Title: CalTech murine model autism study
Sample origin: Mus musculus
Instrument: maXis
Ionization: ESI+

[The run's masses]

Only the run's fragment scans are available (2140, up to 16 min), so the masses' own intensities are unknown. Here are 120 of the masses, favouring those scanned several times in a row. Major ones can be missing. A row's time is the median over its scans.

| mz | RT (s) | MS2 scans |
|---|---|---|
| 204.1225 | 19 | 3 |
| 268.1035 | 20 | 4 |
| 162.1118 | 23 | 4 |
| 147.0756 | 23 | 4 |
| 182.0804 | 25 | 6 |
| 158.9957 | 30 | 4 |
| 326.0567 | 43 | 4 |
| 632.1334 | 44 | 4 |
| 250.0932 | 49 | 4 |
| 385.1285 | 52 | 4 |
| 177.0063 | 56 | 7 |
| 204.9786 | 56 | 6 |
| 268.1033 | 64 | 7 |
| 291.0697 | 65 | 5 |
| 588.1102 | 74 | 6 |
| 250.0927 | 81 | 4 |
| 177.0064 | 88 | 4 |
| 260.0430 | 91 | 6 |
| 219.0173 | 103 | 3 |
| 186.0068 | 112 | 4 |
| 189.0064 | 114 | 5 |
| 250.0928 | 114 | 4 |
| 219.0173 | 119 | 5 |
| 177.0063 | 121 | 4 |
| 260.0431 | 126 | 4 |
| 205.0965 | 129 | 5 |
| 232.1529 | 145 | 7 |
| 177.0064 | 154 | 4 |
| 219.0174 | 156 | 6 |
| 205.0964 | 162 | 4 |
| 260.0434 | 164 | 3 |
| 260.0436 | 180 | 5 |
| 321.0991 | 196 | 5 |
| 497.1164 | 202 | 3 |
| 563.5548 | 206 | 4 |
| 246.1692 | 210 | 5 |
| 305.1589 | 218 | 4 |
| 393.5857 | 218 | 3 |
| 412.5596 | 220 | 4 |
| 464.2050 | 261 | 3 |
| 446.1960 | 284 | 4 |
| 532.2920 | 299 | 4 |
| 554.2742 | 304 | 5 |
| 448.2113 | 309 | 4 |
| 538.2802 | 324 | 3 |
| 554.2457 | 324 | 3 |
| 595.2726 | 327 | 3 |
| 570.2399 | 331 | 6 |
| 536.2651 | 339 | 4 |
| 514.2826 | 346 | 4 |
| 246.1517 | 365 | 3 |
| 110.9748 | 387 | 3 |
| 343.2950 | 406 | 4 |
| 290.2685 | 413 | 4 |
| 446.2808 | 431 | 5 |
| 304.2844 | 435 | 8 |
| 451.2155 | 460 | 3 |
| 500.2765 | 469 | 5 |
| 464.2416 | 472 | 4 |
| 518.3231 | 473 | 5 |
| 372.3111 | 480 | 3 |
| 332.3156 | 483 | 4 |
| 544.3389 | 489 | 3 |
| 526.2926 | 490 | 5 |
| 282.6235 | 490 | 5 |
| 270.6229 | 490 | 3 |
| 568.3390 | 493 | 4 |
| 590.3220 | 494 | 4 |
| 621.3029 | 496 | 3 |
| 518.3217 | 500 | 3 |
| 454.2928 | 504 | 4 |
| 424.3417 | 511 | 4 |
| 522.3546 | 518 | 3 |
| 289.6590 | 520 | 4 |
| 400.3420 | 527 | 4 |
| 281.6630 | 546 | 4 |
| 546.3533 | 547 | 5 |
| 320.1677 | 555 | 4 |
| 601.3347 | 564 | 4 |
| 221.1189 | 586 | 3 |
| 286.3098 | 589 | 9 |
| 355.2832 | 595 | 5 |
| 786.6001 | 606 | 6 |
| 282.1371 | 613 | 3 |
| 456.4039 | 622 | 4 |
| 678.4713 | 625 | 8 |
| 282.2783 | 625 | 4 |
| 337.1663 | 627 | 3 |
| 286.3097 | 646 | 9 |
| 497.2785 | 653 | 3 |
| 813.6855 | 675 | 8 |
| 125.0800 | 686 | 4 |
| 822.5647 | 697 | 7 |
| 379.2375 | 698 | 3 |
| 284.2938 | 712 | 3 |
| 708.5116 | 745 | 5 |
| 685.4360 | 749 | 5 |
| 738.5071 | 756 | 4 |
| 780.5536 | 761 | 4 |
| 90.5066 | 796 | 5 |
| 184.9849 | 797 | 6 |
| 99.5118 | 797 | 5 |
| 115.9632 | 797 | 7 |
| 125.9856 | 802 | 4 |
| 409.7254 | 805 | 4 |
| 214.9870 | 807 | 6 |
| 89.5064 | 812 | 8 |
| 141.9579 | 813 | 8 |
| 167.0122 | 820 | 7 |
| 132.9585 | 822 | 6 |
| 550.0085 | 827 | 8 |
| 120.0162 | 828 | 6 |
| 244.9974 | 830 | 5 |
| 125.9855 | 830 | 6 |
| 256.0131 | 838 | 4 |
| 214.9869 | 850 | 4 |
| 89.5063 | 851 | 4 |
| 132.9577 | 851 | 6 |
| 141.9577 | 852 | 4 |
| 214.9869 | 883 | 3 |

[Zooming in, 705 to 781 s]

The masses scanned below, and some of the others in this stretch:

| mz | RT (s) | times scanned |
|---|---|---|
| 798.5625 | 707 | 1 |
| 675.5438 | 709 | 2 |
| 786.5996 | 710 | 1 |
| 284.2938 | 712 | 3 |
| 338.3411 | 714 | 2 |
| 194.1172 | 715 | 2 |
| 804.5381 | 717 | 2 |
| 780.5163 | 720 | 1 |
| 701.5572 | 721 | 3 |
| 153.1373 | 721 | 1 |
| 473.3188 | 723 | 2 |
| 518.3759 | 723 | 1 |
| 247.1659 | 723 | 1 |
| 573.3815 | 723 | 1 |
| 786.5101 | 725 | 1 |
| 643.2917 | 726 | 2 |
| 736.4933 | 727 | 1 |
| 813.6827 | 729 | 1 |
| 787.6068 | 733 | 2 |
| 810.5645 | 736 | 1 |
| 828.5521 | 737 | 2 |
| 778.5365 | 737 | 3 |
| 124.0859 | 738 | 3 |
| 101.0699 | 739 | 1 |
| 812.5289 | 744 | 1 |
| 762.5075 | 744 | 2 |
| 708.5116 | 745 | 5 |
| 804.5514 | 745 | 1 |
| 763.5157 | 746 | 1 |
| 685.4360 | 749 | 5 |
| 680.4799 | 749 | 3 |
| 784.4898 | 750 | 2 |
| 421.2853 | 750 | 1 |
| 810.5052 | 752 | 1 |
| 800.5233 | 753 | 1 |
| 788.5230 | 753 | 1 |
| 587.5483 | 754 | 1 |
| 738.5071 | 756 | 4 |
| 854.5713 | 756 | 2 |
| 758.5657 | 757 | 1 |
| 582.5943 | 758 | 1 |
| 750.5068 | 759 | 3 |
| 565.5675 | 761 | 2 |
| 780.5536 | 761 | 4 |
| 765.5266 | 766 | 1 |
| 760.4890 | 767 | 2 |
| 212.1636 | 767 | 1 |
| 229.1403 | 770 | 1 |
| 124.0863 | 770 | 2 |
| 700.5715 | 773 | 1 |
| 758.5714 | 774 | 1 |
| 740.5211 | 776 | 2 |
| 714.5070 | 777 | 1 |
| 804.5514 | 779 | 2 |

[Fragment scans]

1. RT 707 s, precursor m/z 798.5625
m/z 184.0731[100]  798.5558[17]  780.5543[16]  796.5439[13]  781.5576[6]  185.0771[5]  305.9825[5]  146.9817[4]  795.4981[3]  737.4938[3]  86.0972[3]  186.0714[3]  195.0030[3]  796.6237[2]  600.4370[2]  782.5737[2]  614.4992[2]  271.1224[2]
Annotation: Lipid PC 36:4;O (C44H80NO9P, [M+H]+); chains and positions are not fixed. (p = 0.90).
Assigned peaks: 798.5558 = precursor; 780.5543 = C44H79NO8P+ (loss of H2O); 184.0731 = C5H15NO4P+

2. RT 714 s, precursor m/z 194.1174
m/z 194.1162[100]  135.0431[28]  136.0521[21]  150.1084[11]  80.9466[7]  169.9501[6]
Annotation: The ion is C11H16NO2+. (p = 0.99).
Assigned peaks: 194.1162 = precursor; 135.0431 = C8H7O2+ (loss of C3H9N)

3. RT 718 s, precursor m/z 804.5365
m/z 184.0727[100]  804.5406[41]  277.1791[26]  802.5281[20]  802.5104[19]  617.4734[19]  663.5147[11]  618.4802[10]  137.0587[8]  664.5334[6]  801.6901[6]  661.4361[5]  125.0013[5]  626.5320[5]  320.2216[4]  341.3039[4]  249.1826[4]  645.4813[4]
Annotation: Tentative composition C42H79NO11P+. (p = 0.75). Likely class: Glycerophospholipids.
Assigned peaks: 804.5406 = precursor; 663.5147 = C40H71O7+; 626.5320 = C37H72NO6+; 618.4802 = C34H69NO6P+; 617.4734 = C38H65O6+; 341.3039 = C21H41O3+; 320.2216 = C19H30NO3+; 277.1791 = C17H25O3+; 184.0727 = C5H15NO4P+; 137.0587 = C8H9O2+

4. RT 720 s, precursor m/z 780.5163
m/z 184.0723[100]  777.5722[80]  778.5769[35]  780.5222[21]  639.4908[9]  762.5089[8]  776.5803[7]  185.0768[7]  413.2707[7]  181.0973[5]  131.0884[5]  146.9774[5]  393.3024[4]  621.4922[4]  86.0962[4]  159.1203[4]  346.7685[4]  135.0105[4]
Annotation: Tentative composition C43H75NO9P+.

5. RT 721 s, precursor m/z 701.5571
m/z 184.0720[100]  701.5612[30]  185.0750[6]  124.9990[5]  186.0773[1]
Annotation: Lipid SM 34:2;O2 (C39H77N2O6P, [M+H]+); chains and positions are not fixed. (p = 0.99).
Assigned peaks: 701.5612 = precursor; 184.0720 = C5H15NO4P+

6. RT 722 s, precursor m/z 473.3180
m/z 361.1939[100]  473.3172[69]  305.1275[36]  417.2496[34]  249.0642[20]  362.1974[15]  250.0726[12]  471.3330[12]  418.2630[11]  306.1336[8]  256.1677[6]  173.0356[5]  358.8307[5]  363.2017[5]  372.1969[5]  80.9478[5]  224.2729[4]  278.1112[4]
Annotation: C29H46O3P+; most likely C29H45O3P as [M+H]+. No structure assigned. (p = 0.90).
Assigned peaks: 473.3172 = precursor; 361.1939 = C21H30O3P+; 305.1275 = C17H22O3P+; 173.0356 = C7H10O3P+
Structure candidates for C29H45O3P [M+H]+, most likely first: CC(C)(C)c1ccc(OP(C)(=O)Oc2ccc(C(C)(C)C)cc2C(C)(C)C)c(C(C)(C)C)c1 (0.25); bis(2,4-ditert-butylphenyl) methyl phosphite, COP(Oc1ccc(C(C)(C)C)cc1C(C)(C)C)Oc1ccc(C(C)(C)C)cc1C(C)(C)C (0.14); Cc1cc(C(C)(C)C)c(OP(O)Oc2ccc(C(C)(C)C)cc2C(C)(C)C)c(C(C)(C)C)c1 (0.11); something else (0.50)

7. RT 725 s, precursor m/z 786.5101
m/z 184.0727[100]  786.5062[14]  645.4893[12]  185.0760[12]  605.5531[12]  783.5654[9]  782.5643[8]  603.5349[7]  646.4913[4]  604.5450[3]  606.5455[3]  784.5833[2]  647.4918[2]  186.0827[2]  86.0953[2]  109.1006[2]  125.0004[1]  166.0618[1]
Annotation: The ion is C45H73NO8P+. (p = 0.97).
Assigned peaks: 786.5062 = precursor; 645.4893 = C43H65O4+; 184.0727 = C5H15NO4P+

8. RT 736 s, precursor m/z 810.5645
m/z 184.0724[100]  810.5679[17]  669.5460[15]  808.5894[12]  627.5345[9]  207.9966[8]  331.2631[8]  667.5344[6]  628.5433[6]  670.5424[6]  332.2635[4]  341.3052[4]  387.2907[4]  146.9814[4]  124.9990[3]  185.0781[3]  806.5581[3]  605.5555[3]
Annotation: Tentative composition C45H81NO9P+. (p = 0.82). Likely class: Glycerophospholipids.
Assigned peaks: 810.5679 = precursor; 669.5460 = C43H73O5+; 627.5345 = C41H71O4+; 387.2907 = C25H39O3+; 341.3052 = C21H41O3+; 331.2631 = C22H35O2+; 184.0724 = C5H15NO4P+

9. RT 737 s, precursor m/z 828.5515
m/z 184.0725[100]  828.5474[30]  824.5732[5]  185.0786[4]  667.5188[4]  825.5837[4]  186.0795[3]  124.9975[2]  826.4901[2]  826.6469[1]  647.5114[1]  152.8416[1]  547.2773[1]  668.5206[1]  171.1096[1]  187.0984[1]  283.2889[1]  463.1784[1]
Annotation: Level 3: PC 40:9 | C48H78NO8P | [M+H]+.
Assigned peaks: 828.5474 = precursor; 184.0725 = C5H15NO4P+

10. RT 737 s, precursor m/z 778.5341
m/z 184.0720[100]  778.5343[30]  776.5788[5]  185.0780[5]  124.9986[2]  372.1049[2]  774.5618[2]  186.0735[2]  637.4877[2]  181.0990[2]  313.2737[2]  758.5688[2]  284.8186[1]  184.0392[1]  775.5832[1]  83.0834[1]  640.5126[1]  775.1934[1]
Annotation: Lipid: PC 36:6 (C44H76NO8P, [M+H]+).
Assigned peaks: 778.5343 = precursor; 184.0720 = C5H15NO4P+

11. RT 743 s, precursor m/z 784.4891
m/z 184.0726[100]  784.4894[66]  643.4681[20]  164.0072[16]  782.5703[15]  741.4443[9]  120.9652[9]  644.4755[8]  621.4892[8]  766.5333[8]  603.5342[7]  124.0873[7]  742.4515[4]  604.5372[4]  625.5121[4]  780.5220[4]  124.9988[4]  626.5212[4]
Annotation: Tentative composition C43H72NNaO8P+. (p = 0.68).
Assigned peaks: 784.4894 = precursor; 741.4443 = C41H67NaO8P+ (loss of C2H5N); 643.4681 = C41H64NaO4+; 604.5372 = C40H71NNaO+; 164.0072 = C2H8NNaO4P+

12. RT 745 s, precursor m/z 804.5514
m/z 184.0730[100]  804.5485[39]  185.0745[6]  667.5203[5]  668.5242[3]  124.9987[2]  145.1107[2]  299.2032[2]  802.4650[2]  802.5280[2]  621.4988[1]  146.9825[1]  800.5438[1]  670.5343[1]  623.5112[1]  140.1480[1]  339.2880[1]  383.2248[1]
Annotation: Level 3: PC 38:7 | C46H78NO8P | [M+H]+.
Assigned peaks: 804.5485 = precursor; 184.0730 = C5H15NO4P+

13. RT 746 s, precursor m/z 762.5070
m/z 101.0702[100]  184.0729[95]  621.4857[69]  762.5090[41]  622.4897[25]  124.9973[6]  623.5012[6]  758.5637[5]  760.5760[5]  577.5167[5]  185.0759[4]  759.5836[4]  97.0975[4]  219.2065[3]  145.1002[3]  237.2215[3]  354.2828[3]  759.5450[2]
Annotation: The ion is C43H73NO8P+. (p = 0.98). Likely class: Glycerophospholipids.
Assigned peaks: 762.5090 = precursor; 623.5012 = C41H67O4+; 621.4857 = C41H65O4+; 577.5167 = C37H69O4+; 184.0729 = C5H15NO4P+

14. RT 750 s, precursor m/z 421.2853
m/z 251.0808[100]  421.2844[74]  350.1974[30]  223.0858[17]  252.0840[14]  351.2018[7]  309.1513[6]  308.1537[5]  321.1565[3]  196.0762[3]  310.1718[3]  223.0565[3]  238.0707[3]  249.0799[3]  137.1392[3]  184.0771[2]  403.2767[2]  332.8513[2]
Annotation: C27H37N2O2+; most likely C27H36N2O2 as [M+H]+. No structure assigned. (p = 0.95).
Assigned peaks: 421.2844 = precursor; 251.0808 = C15H11N2O2+; 223.0858 = C14H11N2O+
Structure candidates for C27H36N2O2 [M+H]+, most likely first: CCCCCCCCNc1ccc(NCCCCC)c2c1C(=O)c1ccccc1C2=O (in silico) (0.12); 1-(2-ethylhexylamino)-4-(pentylamino)anthracene-9,10-dione, CCCCCNc1ccc(NCC(CC)CCCC)c2c1C(=O)c1ccccc1C2=O (0.09); something else (0.79)

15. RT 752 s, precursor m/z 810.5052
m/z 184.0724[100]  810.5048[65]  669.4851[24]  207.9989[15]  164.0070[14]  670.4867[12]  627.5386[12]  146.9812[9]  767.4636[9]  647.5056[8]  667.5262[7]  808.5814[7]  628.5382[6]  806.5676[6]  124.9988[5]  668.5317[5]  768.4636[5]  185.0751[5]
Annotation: The ion is C45H74NNaO8P+. (p = 0.95).
Assigned peaks: 810.5048 = precursor; 767.4636 = C43H69NaO8P+ (loss of C2H5N); 647.5056 = C43H67O4+; 164.0070 = C2H8NNaO4P+; 146.9812 = C2H5NaO4P+

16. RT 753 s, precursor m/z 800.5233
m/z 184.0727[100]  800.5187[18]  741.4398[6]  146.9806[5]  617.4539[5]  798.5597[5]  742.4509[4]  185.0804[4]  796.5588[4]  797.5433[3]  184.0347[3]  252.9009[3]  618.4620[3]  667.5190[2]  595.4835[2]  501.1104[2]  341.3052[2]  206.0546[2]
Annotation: The ion is C44H76NNaO8P+. (p = 0.98). Likely class: Glycerophospholipids.
Assigned peaks: 800.5187 = precursor; 741.4398 = C41H67NaO8P+ (loss of C3H9N); 146.9806 = C2H5NaO4P+

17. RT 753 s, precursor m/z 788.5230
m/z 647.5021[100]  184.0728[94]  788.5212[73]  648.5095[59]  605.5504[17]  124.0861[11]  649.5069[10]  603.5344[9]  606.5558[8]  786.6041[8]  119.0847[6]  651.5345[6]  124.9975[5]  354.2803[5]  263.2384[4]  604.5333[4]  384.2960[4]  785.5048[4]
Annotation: The ion is C45H75NO8P+. (p = 1.00). Likely class: Glycerophospholipids.
Assigned peaks: 788.5212 = precursor; 651.5345 = C43H71O4+; 648.5095 = C39H71NO4P+; 647.5021 = C43H67O4+; 603.5344 = C39H71O4+; 354.2803 = C24H36NO+; 263.2384 = C18H31O+; 184.0728 = C5H15NO4P+; 119.0847 = C9H11+

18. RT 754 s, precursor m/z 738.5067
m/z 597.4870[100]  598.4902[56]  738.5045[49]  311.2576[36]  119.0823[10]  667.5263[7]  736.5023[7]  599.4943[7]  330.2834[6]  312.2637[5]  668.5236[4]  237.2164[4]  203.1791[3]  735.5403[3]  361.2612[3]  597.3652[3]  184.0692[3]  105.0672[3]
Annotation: [M+H]+ of PE 36:5, C41H72NO8P (rule-based lipid annotation).
Assigned peaks: 738.5045 = precursor; 598.4902 = C35H69NO4P+; 597.4870 = C39H65O4+; 311.2576 = C19H35O3+

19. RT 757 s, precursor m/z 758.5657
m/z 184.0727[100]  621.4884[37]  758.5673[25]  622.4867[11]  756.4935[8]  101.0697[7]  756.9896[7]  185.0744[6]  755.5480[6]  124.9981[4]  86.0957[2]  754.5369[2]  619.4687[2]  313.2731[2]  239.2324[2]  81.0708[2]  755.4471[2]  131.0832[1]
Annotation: Level 3: PC 34:2 | C42H80NO8P | [M+H]+.
Assigned peaks: 758.5673 = precursor; 184.0727 = C5H15NO4P+

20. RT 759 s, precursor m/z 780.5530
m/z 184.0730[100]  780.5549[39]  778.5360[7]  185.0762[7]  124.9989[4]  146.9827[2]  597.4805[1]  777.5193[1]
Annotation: Elutes with scan 19, and the two masses fit one molecule, C42H80NO8P, as [M+H]+ there and [M+Na]+ here. The ion is then C42H80NNaO8P+.

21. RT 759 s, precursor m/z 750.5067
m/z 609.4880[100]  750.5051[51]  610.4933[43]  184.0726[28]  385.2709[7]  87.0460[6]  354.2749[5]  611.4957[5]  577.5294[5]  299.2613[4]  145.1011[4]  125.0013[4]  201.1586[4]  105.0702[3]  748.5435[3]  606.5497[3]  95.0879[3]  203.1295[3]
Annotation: The ion is C42H73NO8P+. (p = 0.99). Likely class: Glycerophospholipids.
Assigned peaks: 750.5051 = precursor; 609.4880 = C40H65O4+; 577.5294 = C41H69O+; 354.2749 = C17H41NO4P+; 184.0726 = C5H15NO4P+; 145.1011 = C11H13+

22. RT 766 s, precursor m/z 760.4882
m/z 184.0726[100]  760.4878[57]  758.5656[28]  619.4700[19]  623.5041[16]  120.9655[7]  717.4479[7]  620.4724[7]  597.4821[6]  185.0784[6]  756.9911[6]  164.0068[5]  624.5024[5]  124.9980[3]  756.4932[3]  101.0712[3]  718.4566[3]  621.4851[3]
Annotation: The ion is C41H72NNaO8P+. (p = 0.98). Likely class: Glycerophospholipids.
Assigned peaks: 760.4878 = precursor; 717.4479 = C39H67NaO8P+ (loss of C2H5N); 624.5024 = C40H66NO4+; 164.0068 = C2H8NNaO4P+

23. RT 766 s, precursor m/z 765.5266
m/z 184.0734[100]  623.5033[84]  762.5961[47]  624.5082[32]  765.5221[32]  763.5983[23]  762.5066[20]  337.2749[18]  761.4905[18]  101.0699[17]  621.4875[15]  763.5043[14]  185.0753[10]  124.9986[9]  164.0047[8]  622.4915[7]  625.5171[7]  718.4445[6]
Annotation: Tentative composition C43H75NO8P+. What was isolated is the M+1 isotope of that ion. (p = 0.74)

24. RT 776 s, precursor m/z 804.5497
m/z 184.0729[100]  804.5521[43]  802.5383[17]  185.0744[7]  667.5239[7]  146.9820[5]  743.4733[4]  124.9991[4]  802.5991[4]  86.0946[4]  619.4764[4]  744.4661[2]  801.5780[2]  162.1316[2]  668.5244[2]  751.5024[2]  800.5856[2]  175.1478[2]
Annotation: Likely the lipid PC 38:7 (C46H78NO8P, [M+H]+). This scan alone may not settle the call. (p = 0.83).
Assigned peaks: 804.5521 = precursor; 184.0729 = C5H15NO4P+; 124.9991 = C2H6O4P+

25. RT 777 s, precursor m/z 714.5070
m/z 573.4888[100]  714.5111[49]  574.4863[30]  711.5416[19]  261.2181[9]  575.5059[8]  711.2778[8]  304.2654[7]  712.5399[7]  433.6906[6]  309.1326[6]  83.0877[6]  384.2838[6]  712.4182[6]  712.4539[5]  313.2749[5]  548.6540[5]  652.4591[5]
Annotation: [M+H]+ of PE 34:3, C39H72NO8P (rule-based lipid annotation).
Assigned peaks: 714.5111 = precursor; 575.5059 = C37H67O4+; 573.4888 = C37H65O4+; 313.2749 = C19H37O3+; 304.2654 = C20H34NO+

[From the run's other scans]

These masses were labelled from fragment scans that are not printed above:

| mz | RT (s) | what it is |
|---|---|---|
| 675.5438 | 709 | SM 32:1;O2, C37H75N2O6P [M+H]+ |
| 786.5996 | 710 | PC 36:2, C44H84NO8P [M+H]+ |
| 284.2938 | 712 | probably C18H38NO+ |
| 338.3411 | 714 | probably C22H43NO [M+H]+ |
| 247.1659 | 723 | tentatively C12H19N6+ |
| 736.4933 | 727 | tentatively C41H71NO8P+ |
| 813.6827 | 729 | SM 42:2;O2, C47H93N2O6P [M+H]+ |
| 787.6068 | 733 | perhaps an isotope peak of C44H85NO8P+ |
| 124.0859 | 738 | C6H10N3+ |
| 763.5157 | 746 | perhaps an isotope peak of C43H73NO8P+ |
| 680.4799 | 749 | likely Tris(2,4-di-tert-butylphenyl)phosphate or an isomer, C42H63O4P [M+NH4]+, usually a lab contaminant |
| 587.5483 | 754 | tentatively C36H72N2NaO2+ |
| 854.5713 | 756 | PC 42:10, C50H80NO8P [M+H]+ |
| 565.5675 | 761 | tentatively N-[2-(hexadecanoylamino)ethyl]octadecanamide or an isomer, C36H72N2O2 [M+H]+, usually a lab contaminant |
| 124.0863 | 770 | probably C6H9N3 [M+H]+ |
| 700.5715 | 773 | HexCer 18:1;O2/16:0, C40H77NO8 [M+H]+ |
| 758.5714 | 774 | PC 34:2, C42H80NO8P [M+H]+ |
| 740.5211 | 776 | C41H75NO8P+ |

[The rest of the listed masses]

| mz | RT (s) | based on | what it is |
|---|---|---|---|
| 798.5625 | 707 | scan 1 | PC 36:4;O, C44H80NO9P [M+H]+ |
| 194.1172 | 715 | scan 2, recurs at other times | C11H16NO2+ (perhaps background, or a peak's tail) |
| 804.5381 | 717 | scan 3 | tentatively C42H79NO11P+ |
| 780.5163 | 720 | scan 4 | tentatively C43H75NO9P+ |
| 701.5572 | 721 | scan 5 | SM 34:2;O2, C39H77N2O6P [M+H]+ |
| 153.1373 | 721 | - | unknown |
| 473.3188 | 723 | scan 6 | probably C29H45O3P [M+H]+ |
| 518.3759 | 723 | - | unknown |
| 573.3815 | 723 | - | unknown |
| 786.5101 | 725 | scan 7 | C45H73NO8P+ |
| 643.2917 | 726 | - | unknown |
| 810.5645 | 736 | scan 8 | tentatively C45H81NO9P+ |
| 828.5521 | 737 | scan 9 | PC 40:9, C48H78NO8P [M+H]+ |
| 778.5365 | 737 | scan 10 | PC 36:6, C44H76NO8P [M+H]+ |
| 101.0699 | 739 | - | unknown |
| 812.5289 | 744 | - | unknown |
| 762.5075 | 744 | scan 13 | C43H73NO8P+ |
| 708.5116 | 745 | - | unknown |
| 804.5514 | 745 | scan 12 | PC 38:7, C46H78NO8P [M+H]+ |
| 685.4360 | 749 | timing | probably [M+Na]+ of the molecule that gives 680.4799 (likely Tris(2,4-di-tert-butylphenyl)phosphate or an isomer), usually a lab contaminant |
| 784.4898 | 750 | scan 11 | tentatively C43H72NNaO8P+ |
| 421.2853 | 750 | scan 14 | probably C27H36N2O2 [M+H]+ |
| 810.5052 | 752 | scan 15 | C45H74NNaO8P+ |
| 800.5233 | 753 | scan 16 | C44H76NNaO8P+ |
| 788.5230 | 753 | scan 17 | C45H75NO8P+ |
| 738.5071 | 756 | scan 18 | PE 36:5, C41H72NO8P [M+H]+ |
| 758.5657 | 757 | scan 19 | PC 34:2, C42H80NO8P [M+H]+ |
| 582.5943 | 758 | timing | probably [M+NH4]+ of the molecule that gives 565.5675 (tentatively N-[2-(hexadecanoylamino)ethyl]octadecanamide or an isomer), usually a lab contaminant |
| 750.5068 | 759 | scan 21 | C42H73NO8P+ |
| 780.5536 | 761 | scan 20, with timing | probably [M+Na]+ of the molecule that gives 758.5657 (PC 34:2) |
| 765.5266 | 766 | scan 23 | perhaps an isotope peak of C43H75NO8P+ |
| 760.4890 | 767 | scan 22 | C41H72NNaO8P+ |
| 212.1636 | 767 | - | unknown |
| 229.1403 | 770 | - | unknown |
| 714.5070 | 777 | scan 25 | PE 34:3, C39H72NO8P [M+H]+ |
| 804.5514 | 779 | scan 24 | likely PC 38:7, C46H78NO8P [M+H]+ |

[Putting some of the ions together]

- At 749 s, 2 masses probably come from one molecule, likely Tris(2,4-di-tert-butylphenyl)phosphate or an isomer (C42H63O4P), usually a lab contaminant: 680.4799 [M+NH4]+ and 685.4360 [M+Na]+.
- At 757 s, 2 masses probably come from one molecule, PC 34:2 (C42H80NO8P): 758.5657 [M+H]+ and 780.5536 [M+Na]+.
- At 761 s, 2 masses probably come from one molecule, tentatively N-[2-(hexadecanoylamino)ethyl]octadecanamide or an isomer (C36H72N2O2), usually a lab contaminant: 565.5675 [M+H]+ and 582.5943 [M+NH4]+.